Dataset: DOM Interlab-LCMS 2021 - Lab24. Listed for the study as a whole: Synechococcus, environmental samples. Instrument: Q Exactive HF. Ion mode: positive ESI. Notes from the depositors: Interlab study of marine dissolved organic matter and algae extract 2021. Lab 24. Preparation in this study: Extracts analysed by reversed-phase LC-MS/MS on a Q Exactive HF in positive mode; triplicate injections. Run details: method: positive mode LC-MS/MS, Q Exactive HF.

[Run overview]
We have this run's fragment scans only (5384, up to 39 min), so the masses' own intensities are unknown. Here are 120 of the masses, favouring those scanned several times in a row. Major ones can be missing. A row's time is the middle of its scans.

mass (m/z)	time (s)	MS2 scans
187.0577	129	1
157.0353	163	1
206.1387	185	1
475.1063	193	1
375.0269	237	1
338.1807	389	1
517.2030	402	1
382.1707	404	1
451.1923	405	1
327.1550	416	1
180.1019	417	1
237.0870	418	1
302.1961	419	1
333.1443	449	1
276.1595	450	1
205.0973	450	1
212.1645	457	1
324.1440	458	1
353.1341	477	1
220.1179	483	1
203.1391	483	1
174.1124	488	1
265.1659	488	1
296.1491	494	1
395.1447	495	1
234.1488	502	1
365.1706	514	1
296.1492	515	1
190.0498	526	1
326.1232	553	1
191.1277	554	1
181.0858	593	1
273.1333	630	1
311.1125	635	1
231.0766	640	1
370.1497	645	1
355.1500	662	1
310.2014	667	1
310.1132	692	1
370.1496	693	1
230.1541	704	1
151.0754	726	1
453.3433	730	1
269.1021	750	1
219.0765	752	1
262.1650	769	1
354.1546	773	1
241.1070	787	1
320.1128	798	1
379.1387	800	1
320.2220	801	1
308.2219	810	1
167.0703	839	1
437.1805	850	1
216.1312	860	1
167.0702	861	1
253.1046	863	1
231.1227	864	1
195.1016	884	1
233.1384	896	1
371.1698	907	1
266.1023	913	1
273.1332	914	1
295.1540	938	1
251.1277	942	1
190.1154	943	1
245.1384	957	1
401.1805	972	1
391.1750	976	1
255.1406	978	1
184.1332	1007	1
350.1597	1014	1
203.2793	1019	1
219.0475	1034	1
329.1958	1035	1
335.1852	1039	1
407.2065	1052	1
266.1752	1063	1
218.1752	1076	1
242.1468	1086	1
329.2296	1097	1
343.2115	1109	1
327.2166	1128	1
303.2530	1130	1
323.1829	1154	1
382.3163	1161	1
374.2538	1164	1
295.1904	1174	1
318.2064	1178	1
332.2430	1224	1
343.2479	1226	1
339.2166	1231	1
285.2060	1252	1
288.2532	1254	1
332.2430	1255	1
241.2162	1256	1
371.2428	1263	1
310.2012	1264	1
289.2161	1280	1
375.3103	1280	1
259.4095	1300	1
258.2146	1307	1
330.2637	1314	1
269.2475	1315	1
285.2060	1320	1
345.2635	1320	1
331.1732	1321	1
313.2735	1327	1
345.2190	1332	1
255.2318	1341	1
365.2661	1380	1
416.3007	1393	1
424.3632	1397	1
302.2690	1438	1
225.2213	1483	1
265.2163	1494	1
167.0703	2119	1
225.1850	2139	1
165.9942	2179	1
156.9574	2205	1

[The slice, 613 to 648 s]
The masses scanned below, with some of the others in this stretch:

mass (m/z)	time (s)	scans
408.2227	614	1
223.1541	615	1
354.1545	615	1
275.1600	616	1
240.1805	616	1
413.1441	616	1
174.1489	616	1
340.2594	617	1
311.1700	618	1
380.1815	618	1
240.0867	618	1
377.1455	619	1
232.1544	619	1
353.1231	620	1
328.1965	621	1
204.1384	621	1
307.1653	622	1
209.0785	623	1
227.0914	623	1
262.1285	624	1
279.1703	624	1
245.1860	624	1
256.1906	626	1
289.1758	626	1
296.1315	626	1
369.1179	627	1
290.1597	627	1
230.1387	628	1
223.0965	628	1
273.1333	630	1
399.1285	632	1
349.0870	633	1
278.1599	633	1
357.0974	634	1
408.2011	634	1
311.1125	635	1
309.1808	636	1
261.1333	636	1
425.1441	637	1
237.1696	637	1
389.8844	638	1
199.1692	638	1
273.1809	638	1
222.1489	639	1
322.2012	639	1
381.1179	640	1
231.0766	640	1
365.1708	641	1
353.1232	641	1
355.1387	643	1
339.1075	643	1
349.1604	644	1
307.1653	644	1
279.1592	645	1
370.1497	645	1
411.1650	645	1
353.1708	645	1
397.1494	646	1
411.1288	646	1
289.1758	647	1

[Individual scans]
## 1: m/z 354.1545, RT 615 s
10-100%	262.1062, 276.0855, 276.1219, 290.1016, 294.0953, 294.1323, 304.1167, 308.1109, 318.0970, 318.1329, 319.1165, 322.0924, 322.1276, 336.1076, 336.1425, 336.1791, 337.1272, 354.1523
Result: Neutral losses: NH3 to 337.1272, CH4O to 322.1276, H2O + NH3 to 319.1165, 2 H2O to 318.1329.

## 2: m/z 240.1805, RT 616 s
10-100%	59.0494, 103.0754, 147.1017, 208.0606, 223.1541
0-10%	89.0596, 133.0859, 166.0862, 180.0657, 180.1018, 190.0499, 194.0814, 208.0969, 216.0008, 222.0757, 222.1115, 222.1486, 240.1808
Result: Tetraglyme, COCCOCCOCCOCCOC; C10H22O5, [M+NH4]+. No standard was run. (p = 0.91). Class: Organooxygen compounds.
Chance of each structure for C10H22O5 [M+NH4]+:
Tetraglyme, COCCOCCOCCOCCOC (0.91)
none of these (0.09)

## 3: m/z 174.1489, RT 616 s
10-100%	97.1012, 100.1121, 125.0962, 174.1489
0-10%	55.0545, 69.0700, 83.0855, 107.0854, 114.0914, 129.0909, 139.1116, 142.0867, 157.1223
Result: Ion C9H20NO2+, likely [M+H]+ of C9H19NO2; structure open. (p = 0.98)

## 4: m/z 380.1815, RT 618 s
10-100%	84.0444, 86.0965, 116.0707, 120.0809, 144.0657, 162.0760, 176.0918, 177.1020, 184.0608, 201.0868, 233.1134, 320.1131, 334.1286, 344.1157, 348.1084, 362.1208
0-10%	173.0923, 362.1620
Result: Ion C18H26N3O6+, likely [M+H]+ of C18H25N3O6; structure open. (p = 0.99)

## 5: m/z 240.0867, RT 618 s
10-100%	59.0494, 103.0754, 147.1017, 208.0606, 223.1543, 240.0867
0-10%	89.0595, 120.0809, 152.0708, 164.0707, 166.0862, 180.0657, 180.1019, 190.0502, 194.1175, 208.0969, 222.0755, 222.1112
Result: Ion formula C11H14NO5+; adduct and structure open. (p = 0.99)

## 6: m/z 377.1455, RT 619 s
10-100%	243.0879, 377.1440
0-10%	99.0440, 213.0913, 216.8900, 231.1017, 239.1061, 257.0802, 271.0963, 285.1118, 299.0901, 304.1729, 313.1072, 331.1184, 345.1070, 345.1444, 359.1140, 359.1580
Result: [M+H]+ of C17H20N4O6, probably Riboflavin, Cc1cc2nc3c(=O)[nH]c(=O)nc-3n(CC(O)C(O)C(O)CO)c2cc1C. (p = 0.74). Class: Pteridines and derivatives.
Chance of each structure for C17H20N4O6 [M+H]+:
Riboflavin, Cc1cc2nc3c(=O)[nH]c(=O)nc-3n(CC(O)C(O)C(O)CO)c2cc1C (0.74)
Cc1cc2nc3[nH]c(=O)n(CC(O)C(O)C(O)CO)c(=O)c3nc2cc1C (0.08)
Cc1cccc2c1nc1c(=O)n(C)c(=O)nc-1n2CC(O)C(O)C(O)CO (0.06)
Cc1cc2nc(-c3nnco3)c(=O)n(CC(O)C(O)C(O)CO)c2cc1C (0.05)
none of these (0.07)

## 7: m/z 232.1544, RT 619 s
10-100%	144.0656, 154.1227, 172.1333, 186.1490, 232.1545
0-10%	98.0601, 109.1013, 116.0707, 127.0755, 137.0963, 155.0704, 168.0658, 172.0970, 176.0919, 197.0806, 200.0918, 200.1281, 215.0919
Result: Ion formula C11H22NO4+; adduct and structure open. (p = 1.00) Class: Carboxylic acids and derivatives.

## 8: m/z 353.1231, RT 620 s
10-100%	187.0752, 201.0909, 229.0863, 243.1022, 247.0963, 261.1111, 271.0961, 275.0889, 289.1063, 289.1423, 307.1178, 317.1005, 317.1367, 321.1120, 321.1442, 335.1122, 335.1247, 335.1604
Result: Ion C17H21O8+, likely [M+H]+ of C17H20O8; structure open. (p = 0.92)

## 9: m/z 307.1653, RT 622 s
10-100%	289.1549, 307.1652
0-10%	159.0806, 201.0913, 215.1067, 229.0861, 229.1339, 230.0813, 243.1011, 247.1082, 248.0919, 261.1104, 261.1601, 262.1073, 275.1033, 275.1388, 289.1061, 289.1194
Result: Ion C16H23N2O4+, likely [M+H]+ of C16H22N2O4; structure open. (p = 0.87)

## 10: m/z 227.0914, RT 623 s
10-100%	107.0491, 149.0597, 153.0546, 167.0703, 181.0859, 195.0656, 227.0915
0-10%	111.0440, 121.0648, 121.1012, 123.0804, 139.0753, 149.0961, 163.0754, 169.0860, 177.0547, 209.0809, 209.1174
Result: Ion formula C11H15O5+; adduct and structure open. (p = 1.00)

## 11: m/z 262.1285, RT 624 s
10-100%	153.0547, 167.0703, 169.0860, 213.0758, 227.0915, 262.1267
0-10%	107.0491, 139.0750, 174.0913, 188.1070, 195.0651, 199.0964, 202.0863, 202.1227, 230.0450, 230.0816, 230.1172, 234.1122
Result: Ion C11H20NO6+, likely [M+NH4]+ of C11H16O6; structure open. (p = 0.97)

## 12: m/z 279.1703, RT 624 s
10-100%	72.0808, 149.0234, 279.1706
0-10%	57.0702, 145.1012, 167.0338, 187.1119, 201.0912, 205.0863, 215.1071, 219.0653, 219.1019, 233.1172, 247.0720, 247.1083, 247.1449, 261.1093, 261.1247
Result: Ion formula C15H23N2O3+; adduct and structure open. (p = 0.91)

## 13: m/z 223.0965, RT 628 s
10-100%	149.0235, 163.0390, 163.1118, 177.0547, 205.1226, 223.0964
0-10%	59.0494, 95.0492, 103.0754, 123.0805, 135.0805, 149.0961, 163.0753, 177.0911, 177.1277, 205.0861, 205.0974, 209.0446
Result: Neutral losses: C2H6O to 177.0547. Tentatively Diethyl phthalate, CCOC(=O)c1ccccc1C(=O)OCC or a related isomer (C12H14O4, [M+H]+). (p = 0.59).
Chance of each structure for C12H14O4 [M+H]+:
Diethyl phthalate, CCOC(=O)c1ccccc1C(=O)OCC (0.23)
none of these (0.77)

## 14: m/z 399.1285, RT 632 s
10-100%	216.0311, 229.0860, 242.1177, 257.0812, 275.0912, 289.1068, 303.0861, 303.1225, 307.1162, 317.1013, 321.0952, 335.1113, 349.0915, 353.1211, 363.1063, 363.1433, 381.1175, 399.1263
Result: Neutral losses: H2O to 381.1175. Ion C18H23O10+, likely [M+H]+ of C18H22O10; structure open. (p = 0.96)

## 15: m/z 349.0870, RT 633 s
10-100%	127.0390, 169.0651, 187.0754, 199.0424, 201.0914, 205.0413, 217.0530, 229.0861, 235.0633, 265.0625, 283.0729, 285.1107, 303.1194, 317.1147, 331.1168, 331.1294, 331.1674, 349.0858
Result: Likely calcium adduct ion: CaC12H23NO6S+. (p = 0.56)

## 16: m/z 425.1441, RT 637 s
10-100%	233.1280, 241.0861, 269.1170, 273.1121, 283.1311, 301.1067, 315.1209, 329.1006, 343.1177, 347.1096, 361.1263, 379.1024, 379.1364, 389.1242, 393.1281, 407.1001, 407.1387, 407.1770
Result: Neutral losses: 2 H2O to 389.1242, C2H6O to 379.1024. Ion C20H25O10+, likely [M+H]+ of C20H24O10; structure open.

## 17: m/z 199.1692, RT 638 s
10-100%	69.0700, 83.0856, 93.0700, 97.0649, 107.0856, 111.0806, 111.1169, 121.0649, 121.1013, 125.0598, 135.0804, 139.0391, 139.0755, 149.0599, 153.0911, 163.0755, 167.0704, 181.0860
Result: Ion formula C12H23O2+; adduct and structure open.

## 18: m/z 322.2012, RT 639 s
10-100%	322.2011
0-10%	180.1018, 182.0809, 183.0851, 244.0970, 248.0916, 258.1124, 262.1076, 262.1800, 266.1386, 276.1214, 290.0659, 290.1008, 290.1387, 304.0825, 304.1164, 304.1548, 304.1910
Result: Neutral losses: H2O to 304.1910, C4H8 to 266.1386, C2H4O2 to 262.1800. Tentative composition C18H28NO4+.

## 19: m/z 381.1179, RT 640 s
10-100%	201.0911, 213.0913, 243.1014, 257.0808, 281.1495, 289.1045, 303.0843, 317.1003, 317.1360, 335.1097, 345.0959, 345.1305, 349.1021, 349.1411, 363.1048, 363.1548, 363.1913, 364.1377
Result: Neutral losses: 2 H2O to 345.0959. Ion formula C18H21O9+; adduct and structure open. A better scan would help confirm this.

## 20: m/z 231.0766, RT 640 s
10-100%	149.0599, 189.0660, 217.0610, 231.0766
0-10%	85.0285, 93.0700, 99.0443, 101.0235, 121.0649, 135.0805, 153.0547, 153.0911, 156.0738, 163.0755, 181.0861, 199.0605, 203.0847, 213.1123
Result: Neutral losses: C2H2O to 189.0660. Ion C12H11N2O3+, likely [M+H]+ of C12H10N2O3; structure open. (p = 0.86)

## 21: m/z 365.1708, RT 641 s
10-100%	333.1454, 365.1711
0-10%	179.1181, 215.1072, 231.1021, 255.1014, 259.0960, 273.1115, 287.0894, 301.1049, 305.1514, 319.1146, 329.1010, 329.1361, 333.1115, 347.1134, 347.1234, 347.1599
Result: Neutral losses: H2O to 347.1599, CH4O to 333.1454. Tentative composition C18H25N2O6+. This spectrum alone may not be enough to confirm it. (p = 0.70)

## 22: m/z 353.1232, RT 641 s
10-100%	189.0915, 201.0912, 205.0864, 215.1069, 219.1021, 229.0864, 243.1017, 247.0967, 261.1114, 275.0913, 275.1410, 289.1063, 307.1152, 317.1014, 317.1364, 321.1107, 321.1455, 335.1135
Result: Neutral losses: H2O to 335.1135, 2 H2O to 317.1014, CH2O2 + H2O to 289.1063. Ion C17H21O8+, likely [M+H]+ of C17H20O8; structure open. (p = 0.92)

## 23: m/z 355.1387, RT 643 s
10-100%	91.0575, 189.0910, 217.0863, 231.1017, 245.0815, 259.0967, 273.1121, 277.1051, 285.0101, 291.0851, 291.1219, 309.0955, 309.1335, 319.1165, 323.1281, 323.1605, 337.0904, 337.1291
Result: Neutral losses: H2O to 337.1291, CH2O2 to 309.1335, CH2O2 + H2O to 291.1219. Ion C17H23O8+, likely [M+H]+ of C17H22O8; structure open. (p = 0.92)

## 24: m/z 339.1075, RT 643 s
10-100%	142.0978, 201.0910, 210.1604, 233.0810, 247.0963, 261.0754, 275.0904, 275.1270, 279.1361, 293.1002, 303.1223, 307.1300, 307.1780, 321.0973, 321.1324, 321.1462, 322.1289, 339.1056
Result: Neutral losses: H2O to 321.0973. Ion formula C16H19O8+; adduct and structure open. May be an in-source fragment.

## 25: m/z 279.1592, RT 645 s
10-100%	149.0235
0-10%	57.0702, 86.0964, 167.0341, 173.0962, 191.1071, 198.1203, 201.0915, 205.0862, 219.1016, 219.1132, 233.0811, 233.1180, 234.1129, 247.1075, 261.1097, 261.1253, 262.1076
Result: Tentatively Dibutyl phthalate, CCCCOC(=O)c1ccccc1C(=O)OCCCC or a related isomer (C16H22O4, [M+H]+). (p = 0.52). Class: Benzene and substituted derivatives.
Chance of each structure for C16H22O4 [M+H]+:
Dibutyl phthalate, CCCCOC(=O)c1ccccc1C(=O)OCCCC (0.24)
Octyl hydrogen phthalate, CCCCCCCCOC(=O)c1ccccc1C(=O)O (0.08)
Butyl isobutyl phthalate, CCCCOC(=O)c1ccccc1C(=O)OCC(C)C (0.06)
Diisobutyl phthalate, CC(C)COC(=O)c1ccccc1C(=O)OCC(C)C (0.06)
none of these (0.56)

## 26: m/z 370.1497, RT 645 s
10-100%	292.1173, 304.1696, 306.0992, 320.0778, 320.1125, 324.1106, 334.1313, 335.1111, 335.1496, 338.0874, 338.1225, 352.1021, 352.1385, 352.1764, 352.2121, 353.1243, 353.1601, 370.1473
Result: Neutral losses: NH3 to 353.1243, H2O to 352.1385.

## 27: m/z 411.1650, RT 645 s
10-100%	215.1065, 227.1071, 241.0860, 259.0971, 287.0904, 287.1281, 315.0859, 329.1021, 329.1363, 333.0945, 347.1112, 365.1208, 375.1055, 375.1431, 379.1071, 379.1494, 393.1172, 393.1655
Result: Neutral losses: 2 H2O to 375.1431. Ion C20H27O9+, likely [M+H]+ of C20H26O9; structure open. (p = 0.70)

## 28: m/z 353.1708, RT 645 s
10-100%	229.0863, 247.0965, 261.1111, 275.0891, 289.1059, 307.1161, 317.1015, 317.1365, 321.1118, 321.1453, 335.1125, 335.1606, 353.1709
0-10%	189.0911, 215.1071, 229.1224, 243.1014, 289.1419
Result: Neutral losses: H2O to 335.1606, CH4O to 321.1453.

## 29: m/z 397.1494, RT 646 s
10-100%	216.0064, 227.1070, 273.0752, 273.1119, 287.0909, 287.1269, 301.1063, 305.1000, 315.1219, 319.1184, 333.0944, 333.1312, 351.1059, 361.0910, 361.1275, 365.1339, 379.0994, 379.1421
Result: Neutral losses: 2 H2O to 361.1275. Ion C19H25O9+, likely [M+H]+ of C19H24O9; structure open. (p = 0.97)

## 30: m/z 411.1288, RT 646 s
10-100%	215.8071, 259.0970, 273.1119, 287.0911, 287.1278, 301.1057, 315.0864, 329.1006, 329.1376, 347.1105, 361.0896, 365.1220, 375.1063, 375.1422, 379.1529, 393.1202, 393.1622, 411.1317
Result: Ion C19H23O10+, likely [M+H]+ of C19H22O10; structure open. (p = 0.88)

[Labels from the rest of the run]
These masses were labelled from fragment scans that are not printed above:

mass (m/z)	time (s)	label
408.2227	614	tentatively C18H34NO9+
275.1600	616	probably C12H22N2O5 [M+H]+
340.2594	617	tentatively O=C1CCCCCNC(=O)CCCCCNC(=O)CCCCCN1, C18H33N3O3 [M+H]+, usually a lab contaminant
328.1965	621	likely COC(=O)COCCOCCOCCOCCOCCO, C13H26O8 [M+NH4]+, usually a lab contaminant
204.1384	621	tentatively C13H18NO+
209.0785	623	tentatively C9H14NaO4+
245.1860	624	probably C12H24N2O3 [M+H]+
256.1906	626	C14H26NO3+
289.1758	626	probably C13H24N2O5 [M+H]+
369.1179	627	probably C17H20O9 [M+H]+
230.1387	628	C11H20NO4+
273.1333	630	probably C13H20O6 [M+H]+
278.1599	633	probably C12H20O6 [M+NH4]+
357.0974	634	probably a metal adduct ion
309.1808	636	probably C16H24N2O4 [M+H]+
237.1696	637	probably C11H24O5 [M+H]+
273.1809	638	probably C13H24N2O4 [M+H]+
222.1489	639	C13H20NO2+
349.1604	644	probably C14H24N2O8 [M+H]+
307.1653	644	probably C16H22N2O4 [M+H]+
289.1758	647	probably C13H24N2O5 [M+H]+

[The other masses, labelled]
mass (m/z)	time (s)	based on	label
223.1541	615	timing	probably [M+H]+ of the molecule that gives 240.1805 (Tetraglyme), usually a lab contaminant
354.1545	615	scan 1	not assigned
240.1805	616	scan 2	Tetraglyme, C10H22O5 [M+NH4]+, usually a lab contaminant
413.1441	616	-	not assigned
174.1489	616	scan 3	probably C9H19NO2 [M+H]+
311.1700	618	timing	probably [M+H]+ of the molecule that gives 328.1965 (likely COC(=O)COCCOCCOCCOCCOCCO), usually a lab contaminant
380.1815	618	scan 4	probably C18H25N3O6 [M+H]+
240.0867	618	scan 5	C11H14NO5+
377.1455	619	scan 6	likely Riboflavin, C17H20N4O6 [M+H]+
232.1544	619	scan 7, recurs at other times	C11H22NO4+ (perhaps background, or a peak's tail)
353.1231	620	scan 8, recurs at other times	probably C17H20O8 [M+H]+ (perhaps background, or a peak's tail)
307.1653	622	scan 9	probably C16H22N2O4 [M+H]+
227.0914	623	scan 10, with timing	probably [M+H-H2O]+ of the molecule that gives 262.1285 (C11H16O6)
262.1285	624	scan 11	probably C11H16O6 [M+NH4]+
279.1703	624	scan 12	C15H23N2O3+
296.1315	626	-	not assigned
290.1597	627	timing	probably [M+NH4]+ of the molecule that gives 273.1333 (C13H20O6)
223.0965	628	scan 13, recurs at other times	tentatively Diethyl phthalate or an isomer, C12H14O4 [M+H]+, usually a lab contaminant (perhaps background, or a peak's tail)
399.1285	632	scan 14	probably C18H22O10 [M+H]+
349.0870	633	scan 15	probably a calcium adduct ion
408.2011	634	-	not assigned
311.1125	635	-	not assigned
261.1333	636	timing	probably [M+H]+ of the molecule that gives 278.1599 (C12H20O6)
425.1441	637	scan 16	probably C20H24O10 [M+H]+
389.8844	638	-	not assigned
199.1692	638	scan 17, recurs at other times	probably C12H23O2+ (perhaps background, or a peak's tail)
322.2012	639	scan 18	tentatively C18H28NO4+
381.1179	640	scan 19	probably C18H21O9+
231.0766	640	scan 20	probably C12H10N2O3 [M+H]+
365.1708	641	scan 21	tentatively C18H25N2O6+
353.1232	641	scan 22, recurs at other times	probably C17H20O8 [M+H]+ (perhaps background, or a peak's tail)
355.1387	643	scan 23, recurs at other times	probably C17H22O8 [M+H]+ (perhaps background, or a peak's tail)
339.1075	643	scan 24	probably C16H19O8+
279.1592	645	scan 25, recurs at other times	tentatively Dibutyl phthalate or an isomer, C16H22O4 [M+H]+, usually a lab contaminant (perhaps background, or a peak's tail)
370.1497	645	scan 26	not assigned
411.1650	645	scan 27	probably C20H26O9 [M+H]+
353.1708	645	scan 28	not assigned
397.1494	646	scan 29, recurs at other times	probably C19H24O9 [M+H]+ (perhaps background, or a peak's tail)
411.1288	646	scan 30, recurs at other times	probably C19H22O10 [M+H]+ (perhaps background, or a peak's tail)

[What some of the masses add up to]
- At 616 s, 2 masses probably come from one molecule, Tetraglyme (C10H22O5), usually a lab contaminant: 240.1805 [M+NH4]+ and 223.1541 [M+H]+.
- At 621 s, 2 masses probably come from one molecule, likely COC(=O)COCCOCCOCCOCCOCCO (C13H26O8), usually a lab contaminant: 328.1965 [M+NH4]+ and 311.1700 [M+H]+.
- At 624 s, 2 masses probably come from one molecule, C11H16O6: 262.1285 [M+NH4]+ and 227.0914 [M+H-H2O]+.
- At 630 s, 2 masses probably come from one molecule, C13H20O6: 273.1333 [M+H]+ and 290.1597 [M+NH4]+.
- At 633 s, 2 masses probably come from one molecule, C12H20O6: 278.1599 [M+NH4]+ and 261.1333 [M+H]+.